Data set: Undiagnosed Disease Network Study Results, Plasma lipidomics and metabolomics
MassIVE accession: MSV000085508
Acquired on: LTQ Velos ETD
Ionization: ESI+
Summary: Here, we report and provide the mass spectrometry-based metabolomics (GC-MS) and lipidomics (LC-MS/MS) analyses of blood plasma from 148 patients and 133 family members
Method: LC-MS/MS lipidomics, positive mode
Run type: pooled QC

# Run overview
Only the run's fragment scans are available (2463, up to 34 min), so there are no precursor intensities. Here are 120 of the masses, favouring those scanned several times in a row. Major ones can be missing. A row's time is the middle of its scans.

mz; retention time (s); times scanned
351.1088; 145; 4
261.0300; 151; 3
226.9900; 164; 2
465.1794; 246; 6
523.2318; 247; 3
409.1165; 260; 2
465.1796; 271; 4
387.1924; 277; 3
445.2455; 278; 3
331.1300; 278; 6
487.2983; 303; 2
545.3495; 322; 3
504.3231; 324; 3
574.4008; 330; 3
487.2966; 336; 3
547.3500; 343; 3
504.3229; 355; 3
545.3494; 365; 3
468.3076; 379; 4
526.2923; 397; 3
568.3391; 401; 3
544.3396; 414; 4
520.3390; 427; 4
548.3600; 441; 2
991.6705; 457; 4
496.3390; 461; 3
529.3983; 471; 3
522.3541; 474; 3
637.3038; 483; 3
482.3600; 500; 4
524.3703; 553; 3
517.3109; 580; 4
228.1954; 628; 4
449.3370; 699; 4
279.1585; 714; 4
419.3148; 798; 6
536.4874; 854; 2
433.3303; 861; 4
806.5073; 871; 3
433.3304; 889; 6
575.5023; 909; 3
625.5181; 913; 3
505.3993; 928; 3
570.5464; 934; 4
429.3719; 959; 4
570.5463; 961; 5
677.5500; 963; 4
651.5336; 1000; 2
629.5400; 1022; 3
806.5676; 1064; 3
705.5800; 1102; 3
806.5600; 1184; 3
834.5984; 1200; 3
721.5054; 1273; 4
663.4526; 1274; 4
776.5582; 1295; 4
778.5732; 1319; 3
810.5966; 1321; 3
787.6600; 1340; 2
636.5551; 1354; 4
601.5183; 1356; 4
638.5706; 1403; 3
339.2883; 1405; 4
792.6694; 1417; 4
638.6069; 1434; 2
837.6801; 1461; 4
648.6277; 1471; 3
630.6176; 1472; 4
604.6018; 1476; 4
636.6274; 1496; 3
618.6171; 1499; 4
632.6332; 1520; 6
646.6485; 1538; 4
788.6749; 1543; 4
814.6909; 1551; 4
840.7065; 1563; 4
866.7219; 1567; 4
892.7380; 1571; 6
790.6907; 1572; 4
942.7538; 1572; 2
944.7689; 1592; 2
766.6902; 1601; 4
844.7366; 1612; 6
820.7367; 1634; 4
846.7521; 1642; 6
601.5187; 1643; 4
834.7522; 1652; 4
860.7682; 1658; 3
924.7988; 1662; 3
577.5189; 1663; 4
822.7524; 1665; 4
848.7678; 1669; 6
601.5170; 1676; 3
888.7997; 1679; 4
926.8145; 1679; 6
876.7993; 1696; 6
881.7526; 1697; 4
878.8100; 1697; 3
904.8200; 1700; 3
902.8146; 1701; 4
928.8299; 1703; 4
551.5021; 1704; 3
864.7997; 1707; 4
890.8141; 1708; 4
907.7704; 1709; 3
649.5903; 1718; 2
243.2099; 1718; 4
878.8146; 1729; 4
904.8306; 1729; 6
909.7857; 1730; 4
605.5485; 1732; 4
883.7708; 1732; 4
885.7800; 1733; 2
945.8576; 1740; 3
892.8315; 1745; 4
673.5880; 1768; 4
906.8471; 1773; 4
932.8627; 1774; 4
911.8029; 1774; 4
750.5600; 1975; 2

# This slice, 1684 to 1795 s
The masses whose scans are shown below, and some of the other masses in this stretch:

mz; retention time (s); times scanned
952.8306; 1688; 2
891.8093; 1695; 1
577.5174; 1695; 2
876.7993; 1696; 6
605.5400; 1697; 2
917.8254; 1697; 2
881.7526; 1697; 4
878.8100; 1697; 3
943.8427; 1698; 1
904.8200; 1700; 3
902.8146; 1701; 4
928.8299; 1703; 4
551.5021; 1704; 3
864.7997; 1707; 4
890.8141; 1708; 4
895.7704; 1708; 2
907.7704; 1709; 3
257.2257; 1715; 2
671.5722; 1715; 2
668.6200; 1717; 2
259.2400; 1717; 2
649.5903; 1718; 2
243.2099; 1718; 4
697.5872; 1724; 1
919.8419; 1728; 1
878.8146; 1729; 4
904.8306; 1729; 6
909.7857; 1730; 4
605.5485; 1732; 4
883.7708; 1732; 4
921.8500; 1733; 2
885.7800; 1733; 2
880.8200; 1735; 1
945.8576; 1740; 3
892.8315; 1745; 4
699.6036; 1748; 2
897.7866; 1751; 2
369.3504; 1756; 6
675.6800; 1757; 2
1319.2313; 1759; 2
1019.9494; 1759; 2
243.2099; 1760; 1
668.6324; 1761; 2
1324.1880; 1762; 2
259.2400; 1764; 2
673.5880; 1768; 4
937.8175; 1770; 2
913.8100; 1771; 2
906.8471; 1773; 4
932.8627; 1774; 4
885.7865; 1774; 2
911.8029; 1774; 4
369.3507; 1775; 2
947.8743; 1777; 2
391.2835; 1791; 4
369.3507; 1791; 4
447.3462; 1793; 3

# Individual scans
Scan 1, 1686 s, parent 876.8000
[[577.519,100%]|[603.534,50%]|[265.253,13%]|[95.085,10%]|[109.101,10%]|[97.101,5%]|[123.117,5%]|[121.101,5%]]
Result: triacylglycerol; TG 52:2; C55H102O6; [M+NH4]+.
Annotated peaks:
  m/z 603.534 C39H71O4+
  m/z 577.519 C37H69O4+
  m/z 265.253 C18H33O+
  m/z 123.117 C9H15+
  m/z 121.101 C9H13+
  m/z 109.101 C8H13+
  m/z 97.101 C7H13+
  m/z 95.085 C7H11+

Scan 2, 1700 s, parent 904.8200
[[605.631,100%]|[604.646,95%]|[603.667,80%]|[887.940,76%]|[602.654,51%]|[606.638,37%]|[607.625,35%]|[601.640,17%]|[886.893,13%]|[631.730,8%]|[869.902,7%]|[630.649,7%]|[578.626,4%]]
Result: Ion formula probably C57H108NO6+. The selected precursor is its M+2 isotope peak.

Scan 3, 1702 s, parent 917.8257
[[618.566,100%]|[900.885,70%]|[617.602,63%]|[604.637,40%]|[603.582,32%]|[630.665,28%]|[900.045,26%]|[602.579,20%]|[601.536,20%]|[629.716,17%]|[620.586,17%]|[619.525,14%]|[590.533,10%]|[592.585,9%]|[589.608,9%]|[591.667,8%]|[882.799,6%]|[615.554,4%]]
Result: Ion formula probably C57H109N2O6+. This ion alone may not settle the call.

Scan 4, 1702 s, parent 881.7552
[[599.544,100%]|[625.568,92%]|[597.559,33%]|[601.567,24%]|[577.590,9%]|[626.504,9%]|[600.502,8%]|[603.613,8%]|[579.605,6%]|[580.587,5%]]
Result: This mass peaks at the same time as that of scan 1, and together they fit one molecule, C55H102O6, as [M+NH4]+ there and [M+Na]+ here. The ion is then C55H102NaO6+.

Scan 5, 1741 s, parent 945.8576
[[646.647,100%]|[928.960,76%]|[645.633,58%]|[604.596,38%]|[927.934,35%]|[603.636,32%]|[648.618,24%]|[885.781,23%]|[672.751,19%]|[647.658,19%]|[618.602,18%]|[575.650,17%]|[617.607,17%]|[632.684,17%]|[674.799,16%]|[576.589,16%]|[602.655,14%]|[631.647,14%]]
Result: Ion formula probably C59H113N2O6+. This ion alone may not settle the call.

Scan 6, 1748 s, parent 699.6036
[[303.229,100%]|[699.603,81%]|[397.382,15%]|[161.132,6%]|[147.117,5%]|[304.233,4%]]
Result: Likely SE 29:1/18:2, CCCCCC=CCC=CCCCCCCCC(=O)OC1CCC2(C)C(=CCC3C2CCC2(C)C(C(C)CCC(CC)C(C)C)CCC32)C1 or a close isomer (C47H80O2, [M+Na]+).
Annotated peaks:
  m/z 699.603 C47H80NaO2+ precursor
  m/z 397.382 C29H49+
  m/z 303.229 C18H32NaO2+
  m/z 161.132 C12H17+
  m/z 147.117 C11H15+

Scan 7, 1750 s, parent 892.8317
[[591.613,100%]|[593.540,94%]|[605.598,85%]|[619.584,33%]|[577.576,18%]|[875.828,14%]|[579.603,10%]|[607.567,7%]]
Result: The ion is C56H110NO6+. A better scan would help confirm this.

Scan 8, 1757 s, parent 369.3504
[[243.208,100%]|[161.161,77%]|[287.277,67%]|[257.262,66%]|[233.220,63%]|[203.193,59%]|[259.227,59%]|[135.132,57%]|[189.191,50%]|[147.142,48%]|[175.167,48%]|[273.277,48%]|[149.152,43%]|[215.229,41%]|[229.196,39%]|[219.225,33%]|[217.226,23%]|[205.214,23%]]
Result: Ion formula probably C27H45+. A better scan would help confirm this. Much of the strong signal is not assigned to this ion.

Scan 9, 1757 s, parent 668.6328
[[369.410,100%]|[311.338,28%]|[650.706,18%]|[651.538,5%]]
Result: Ion formula probably C45H82NO2+.
Annotated peaks:
  m/z 369.410 C25H53O+

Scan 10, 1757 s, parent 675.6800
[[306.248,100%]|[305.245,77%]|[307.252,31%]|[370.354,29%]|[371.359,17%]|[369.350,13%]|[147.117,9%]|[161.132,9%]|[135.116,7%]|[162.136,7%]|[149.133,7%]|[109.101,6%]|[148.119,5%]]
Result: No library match. No formula scored well. By mass alone: 149.133 C11H17+, 147.117 C11H15+, 109.101 C8H13+.

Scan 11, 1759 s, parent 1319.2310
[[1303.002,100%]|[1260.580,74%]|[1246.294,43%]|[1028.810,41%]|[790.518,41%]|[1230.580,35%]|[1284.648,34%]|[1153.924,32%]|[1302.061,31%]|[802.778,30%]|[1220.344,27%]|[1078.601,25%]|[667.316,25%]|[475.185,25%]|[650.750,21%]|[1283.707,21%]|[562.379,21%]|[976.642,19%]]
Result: Ion formula probably C90H160NO4+. This ion alone may not settle the call. Much of the strong signal is not assigned to this ion.

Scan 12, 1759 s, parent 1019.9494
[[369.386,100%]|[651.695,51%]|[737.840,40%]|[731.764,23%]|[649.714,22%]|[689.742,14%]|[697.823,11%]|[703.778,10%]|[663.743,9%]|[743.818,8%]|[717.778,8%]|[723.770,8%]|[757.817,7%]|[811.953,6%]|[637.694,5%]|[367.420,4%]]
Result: Ion formula probably C72H123O2+. A better scan would help confirm this. Much of the strong signal is not assigned to this ion.

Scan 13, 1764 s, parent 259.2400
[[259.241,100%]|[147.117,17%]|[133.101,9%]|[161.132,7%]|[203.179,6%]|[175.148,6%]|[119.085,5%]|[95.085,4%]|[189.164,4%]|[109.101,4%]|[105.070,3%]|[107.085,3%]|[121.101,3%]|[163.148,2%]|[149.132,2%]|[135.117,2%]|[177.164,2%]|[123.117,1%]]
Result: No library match. No formula scored well. By mass alone: 163.148 C12H19+, 161.132 C12H17+, 149.132 C11H17+, 147.117 C11H15+, 135.117 C10H15+, 133.101 C10H13+, 123.117 C9H15+, 121.101 C9H13+, 119.085 C9H11+, 109.101 C8H13+, 107.085 C8H11+, 105.070 C8H9+, 95.085 C7H11+.

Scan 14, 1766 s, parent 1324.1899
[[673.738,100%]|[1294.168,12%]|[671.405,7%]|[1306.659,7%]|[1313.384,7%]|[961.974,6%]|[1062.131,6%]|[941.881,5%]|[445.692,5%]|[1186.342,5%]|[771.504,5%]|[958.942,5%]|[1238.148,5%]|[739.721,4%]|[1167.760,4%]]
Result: The ion is C90H156NaO4+. This ion alone may not settle the call.

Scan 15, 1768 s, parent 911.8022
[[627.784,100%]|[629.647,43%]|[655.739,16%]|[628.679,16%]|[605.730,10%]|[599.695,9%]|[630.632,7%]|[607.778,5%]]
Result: The ion is C57H108NaO6+. A better scan would help confirm this.

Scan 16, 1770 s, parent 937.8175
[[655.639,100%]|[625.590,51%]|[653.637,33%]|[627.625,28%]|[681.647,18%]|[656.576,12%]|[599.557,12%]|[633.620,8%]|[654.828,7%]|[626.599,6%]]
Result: Likely formula C59H110O6 ([M+Na]+, ion C59H110NaO6+). A better scan would help confirm this.
Annotated peaks:
  m/z 655.639 C45H83O2+

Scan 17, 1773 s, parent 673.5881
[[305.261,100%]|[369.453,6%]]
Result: The ion is C45H78NaO2+. A better scan would help confirm this. Much of the strong signal is not assigned to this ion.

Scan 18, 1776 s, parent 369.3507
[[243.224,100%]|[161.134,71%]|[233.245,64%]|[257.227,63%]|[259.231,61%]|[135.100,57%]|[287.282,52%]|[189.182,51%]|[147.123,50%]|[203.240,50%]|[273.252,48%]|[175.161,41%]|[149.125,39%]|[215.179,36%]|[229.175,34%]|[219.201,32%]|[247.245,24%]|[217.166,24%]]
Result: Ion formula probably C27H45+. A better scan would help confirm this. Much of the strong signal is not assigned to this ion.

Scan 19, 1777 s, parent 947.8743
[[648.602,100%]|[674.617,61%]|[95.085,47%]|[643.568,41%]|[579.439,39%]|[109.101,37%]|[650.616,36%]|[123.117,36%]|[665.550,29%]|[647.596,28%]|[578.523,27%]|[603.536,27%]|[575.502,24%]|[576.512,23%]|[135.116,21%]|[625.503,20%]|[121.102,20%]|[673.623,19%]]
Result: Ion formula probably C59H115N2O6+. This ion alone may not settle the call.

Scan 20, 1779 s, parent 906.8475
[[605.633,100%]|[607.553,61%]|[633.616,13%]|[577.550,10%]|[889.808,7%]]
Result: Ion formula probably C57H112NO6+.

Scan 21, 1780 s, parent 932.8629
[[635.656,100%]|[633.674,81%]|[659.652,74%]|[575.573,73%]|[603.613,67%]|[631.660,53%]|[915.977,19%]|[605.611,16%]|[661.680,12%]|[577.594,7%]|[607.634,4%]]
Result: Elutes with scan 16, and the two masses fit one molecule, C59H110O6, as [M+Na]+ there and [M+NH4]+ here. So this ion is probably C59H114NO6+.

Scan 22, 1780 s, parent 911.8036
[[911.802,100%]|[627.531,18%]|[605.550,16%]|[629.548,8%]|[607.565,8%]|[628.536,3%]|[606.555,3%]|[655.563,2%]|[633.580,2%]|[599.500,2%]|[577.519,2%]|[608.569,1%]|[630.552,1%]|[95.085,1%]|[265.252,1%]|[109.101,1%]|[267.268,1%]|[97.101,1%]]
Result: Likely formula C57H108O6 ([M+Na]+, ion C57H108NaO6+).
Annotated peaks:
  m/z 911.802 C57H108NaO6+ precursor
  m/z 655.563 C41H76NaO4+
  m/z 627.531 C39H72NaO4+
  m/z 605.550 C39H73O4+
  m/z 599.500 C37H68NaO4+
  m/z 577.519 C37H69O4+
  m/z 267.268 C18H35O+
  m/z 265.252 C18H33O+
  m/z 109.101 C8H13+
  m/z 97.101 C7H13+
  m/z 95.085 C7H11+

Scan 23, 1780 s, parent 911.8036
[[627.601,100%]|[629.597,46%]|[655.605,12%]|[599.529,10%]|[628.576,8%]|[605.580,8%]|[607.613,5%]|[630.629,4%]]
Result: The ion is C57H108NaO6+. A better scan would help confirm this.

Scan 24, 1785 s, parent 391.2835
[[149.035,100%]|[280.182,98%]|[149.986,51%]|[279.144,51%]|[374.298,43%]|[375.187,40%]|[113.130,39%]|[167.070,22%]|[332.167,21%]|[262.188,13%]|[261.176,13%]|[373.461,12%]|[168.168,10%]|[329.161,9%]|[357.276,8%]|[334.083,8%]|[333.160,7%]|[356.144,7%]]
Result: The ion is C24H39O4+. A better scan would help confirm this. Much of the strong signal is not assigned to this ion.

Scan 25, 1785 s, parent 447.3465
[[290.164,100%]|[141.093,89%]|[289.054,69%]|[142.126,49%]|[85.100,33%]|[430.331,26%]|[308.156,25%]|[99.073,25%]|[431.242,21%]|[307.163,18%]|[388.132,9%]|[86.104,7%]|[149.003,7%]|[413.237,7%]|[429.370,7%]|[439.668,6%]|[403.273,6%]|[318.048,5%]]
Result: Ion formula probably C28H47O4+. Much of the strong signal is not assigned to this ion.

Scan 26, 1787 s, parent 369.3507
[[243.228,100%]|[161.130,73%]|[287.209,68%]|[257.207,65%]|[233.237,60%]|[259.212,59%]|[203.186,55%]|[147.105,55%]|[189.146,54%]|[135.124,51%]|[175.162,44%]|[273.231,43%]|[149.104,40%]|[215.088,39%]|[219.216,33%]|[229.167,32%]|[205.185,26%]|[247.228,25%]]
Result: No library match. No formula scored well.

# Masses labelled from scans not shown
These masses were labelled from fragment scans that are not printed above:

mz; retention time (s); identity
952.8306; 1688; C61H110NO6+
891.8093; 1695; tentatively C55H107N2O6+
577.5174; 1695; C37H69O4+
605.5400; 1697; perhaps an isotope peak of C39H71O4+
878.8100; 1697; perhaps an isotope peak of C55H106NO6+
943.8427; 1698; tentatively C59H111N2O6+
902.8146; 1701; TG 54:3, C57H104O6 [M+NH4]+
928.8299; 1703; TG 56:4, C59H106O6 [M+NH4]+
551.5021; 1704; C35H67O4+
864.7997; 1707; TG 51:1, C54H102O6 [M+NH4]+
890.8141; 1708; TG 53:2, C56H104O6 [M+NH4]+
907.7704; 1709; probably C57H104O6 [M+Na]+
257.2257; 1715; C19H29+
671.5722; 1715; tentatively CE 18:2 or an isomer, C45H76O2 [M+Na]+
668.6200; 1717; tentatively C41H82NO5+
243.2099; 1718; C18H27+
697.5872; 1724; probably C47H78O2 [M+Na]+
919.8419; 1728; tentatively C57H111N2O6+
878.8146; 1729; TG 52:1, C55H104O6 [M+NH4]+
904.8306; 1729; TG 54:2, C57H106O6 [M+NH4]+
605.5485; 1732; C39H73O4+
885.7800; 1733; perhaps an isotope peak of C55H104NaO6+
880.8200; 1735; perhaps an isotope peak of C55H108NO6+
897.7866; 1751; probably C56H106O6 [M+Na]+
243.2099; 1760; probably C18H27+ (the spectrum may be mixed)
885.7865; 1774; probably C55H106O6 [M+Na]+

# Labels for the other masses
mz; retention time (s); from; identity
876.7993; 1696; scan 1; TG 52:2, C55H102O6 [M+NH4]+
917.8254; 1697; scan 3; tentatively C57H109N2O6+
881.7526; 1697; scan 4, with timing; probably [M+Na]+ of the molecule that gives 876.7993 (TG 52:2)
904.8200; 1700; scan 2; perhaps an isotope peak of C57H108NO6+
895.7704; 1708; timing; probably [M+Na]+ of the molecule that gives 890.8141 (TG 53:2)
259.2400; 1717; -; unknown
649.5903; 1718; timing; probably [M+H]+ of the molecule that gives 671.5722 (tentatively CE 18:2 or an isomer)
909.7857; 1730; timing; probably [M+Na]+ of the molecule that gives 904.8306 (TG 54:2)
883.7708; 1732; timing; probably [M+Na]+ of the molecule that gives 878.8146 (TG 52:1)
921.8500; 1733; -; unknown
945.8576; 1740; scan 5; tentatively C59H113N2O6+
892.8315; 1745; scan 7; probably C56H110NO6+
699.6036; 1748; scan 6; likely SE 29:1/18:2 or an isomer, C47H80O2 [M+Na]+
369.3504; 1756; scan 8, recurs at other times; tentatively C27H45+ (the spectrum may be mixed) (perhaps background, or a peak's tail)
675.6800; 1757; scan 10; unknown
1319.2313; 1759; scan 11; tentatively C90H160NO4+ (the spectrum may be mixed)
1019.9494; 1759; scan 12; tentatively C72H123O2+ (the spectrum may be mixed)
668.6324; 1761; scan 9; tentatively C45H82NO2+
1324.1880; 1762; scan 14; probably C90H156NaO4+
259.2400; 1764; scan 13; unknown
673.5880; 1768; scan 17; probably C45H78NaO2+ (the spectrum may be mixed)
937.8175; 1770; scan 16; probably C59H110O6 [M+Na]+
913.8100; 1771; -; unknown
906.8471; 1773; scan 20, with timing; probably [M+NH4]+ of the molecule that gives 911.8029 (C57H108O6)
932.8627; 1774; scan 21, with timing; probably [M+NH4]+ of the molecule that gives 937.8175 (C59H110O6)
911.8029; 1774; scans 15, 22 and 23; probably C57H108O6 [M+Na]+
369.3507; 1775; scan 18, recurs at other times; tentatively C27H45+ (the spectrum may be mixed) (perhaps background, or a peak's tail)
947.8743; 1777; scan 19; tentatively C59H115N2O6+
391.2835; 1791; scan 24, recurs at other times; probably C24H39O4+ (the spectrum may be mixed) (perhaps background, or a peak's tail)
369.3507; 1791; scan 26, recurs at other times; unknown (perhaps background, or a peak's tail)
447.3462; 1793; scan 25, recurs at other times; tentatively C28H47O4+ (the spectrum may be mixed) (perhaps background, or a peak's tail)

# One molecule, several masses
- At 1696 s, 2 masses probably come from one molecule, TG 52:2 (C55H102O6): 876.7993 [M+NH4]+ and 881.7526 [M+Na]+.
- At 1708 s, 2 masses probably come from one molecule, TG 53:2 (C56H104O6): 890.8141 [M+NH4]+ and 895.7704 [M+Na]+.
- At 1715 s, 2 masses probably come from one molecule, tentatively CE 18:2 or an isomer (C45H76O2): 671.5722 [M+Na]+ and 649.5903 [M+H]+.
- At 1729 s, 2 masses probably come from one molecule, TG 52:1 (C55H104O6): 878.8146 [M+NH4]+ and 883.7708 [M+Na]+.
- At 1729 s, 2 masses probably come from one molecule, TG 54:2 (C57H106O6): 904.8306 [M+NH4]+ and 909.7857 [M+Na]+.
- At 1770 s, 2 masses probably come from one molecule, C59H110O6: 937.8175 [M+Na]+ and 932.8627 [M+NH4]+.
- At 1774 s, 2 masses probably come from one molecule, C57H108O6: 911.8029 [M+Na]+ and 906.8471 [M+NH4]+.